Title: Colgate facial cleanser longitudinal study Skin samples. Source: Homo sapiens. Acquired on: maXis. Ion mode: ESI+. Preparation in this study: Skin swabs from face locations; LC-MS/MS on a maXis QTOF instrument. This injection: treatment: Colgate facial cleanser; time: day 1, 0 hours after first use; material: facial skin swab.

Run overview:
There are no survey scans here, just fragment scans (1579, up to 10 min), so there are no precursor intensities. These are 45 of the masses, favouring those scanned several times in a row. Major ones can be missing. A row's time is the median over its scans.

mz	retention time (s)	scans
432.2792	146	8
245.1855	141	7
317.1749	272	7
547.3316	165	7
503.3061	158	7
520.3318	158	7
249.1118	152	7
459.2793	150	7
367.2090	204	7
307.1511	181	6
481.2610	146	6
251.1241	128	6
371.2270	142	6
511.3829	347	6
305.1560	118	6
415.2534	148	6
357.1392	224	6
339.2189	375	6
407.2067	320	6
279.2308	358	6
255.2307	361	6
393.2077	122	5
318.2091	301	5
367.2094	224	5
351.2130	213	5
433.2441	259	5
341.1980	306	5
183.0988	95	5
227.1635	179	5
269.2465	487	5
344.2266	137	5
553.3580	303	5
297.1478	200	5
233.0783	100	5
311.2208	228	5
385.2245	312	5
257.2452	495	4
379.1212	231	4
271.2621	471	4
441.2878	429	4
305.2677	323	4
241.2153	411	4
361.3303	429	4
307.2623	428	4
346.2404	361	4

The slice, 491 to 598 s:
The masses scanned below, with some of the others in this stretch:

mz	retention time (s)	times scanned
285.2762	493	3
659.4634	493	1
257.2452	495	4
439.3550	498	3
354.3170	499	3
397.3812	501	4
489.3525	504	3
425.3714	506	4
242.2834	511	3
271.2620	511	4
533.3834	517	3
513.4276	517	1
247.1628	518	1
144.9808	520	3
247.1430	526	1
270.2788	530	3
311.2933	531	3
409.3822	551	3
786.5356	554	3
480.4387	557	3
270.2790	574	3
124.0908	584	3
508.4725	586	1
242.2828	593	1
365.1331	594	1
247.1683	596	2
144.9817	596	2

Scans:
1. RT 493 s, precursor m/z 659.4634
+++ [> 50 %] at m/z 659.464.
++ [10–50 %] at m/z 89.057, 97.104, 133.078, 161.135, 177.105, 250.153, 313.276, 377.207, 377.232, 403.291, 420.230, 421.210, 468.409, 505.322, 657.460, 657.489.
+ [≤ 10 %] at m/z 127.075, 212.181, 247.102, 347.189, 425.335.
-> Best ion formula, uncertain: C34H68NaO10+. This ion alone may not settle the call.

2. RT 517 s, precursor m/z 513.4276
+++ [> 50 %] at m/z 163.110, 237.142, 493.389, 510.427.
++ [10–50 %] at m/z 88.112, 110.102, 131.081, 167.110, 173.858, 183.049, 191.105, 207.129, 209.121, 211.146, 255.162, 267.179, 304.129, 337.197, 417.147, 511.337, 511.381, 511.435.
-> Best ion formula, uncertain: C32H58NaO3+. This ion alone may not settle the call.

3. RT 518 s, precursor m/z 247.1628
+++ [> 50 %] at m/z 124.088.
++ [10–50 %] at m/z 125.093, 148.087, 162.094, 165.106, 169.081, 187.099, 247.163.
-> Best ion formula, uncertain: C11H23N2O4+. A better scan would help confirm this.

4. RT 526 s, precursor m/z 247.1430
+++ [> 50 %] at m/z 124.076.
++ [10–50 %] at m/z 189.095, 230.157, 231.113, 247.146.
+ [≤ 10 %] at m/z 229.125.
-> Best ion formula, uncertain: C14H19N2O2+.
Fragment ions: 124.076 = C7H10NO+; 231.113 = C13H15N2O2+ (CH4 lost); 247.146 = C14H19N2O2+ precursor

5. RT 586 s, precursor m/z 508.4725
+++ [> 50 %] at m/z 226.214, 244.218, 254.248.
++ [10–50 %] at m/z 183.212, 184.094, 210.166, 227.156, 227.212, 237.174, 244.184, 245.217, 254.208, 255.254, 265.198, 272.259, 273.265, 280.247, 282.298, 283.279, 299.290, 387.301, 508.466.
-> Best ion formula, uncertain: C32H62NO3+.
Fragment ions: 183.212 = C13H27+; 226.214 = C14H28NO+; 254.248 = C16H32NO+; 272.259 = C16H34NO2+; 508.466 = C32H62NO3+ precursor

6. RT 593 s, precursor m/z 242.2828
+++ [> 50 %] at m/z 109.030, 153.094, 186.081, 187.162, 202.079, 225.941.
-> Best ion formula, uncertain: C16H36N+.

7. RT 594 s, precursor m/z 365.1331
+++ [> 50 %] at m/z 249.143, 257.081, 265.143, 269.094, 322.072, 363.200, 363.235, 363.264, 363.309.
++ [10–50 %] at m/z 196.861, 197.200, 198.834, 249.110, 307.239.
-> Best ion formula, uncertain: C20H22NaO5+. This ion alone may not settle the call.

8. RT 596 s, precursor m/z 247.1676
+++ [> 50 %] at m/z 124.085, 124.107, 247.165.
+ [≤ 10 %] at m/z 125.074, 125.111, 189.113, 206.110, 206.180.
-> Best ion formula, uncertain: C12H19N6+. A better scan would help confirm this. Much of the strong signal is not assigned to this ion.

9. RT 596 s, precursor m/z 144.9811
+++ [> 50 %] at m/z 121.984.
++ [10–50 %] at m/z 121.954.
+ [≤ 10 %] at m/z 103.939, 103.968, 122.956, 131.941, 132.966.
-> Best ion formula, uncertain: C2H7ClO3P+. A better scan would help confirm this.

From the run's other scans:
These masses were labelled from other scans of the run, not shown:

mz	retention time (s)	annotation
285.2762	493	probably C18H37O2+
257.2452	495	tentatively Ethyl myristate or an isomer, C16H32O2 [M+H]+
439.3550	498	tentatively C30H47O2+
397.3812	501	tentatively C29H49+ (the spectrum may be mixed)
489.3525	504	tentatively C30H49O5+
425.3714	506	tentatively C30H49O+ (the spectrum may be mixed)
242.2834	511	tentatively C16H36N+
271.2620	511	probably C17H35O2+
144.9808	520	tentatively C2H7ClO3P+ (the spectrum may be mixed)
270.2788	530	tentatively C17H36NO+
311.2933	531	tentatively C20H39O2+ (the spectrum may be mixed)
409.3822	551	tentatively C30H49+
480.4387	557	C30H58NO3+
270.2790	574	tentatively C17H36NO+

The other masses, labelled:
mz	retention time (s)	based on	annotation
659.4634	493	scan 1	tentatively C34H68NaO10+
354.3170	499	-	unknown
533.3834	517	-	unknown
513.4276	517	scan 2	tentatively C32H58NaO3+
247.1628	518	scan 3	tentatively C11H23N2O4+
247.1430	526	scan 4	tentatively C14H19N2O2+
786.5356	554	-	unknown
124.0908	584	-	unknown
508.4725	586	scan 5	tentatively C32H62NO3+
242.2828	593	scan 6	tentatively C16H36N+
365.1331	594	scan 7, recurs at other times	tentatively C20H22NaO5+ (perhaps background, or a peak's tail)
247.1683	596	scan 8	tentatively C12H19N6+ (the spectrum may be mixed)
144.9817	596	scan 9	tentatively C2H7ClO3P+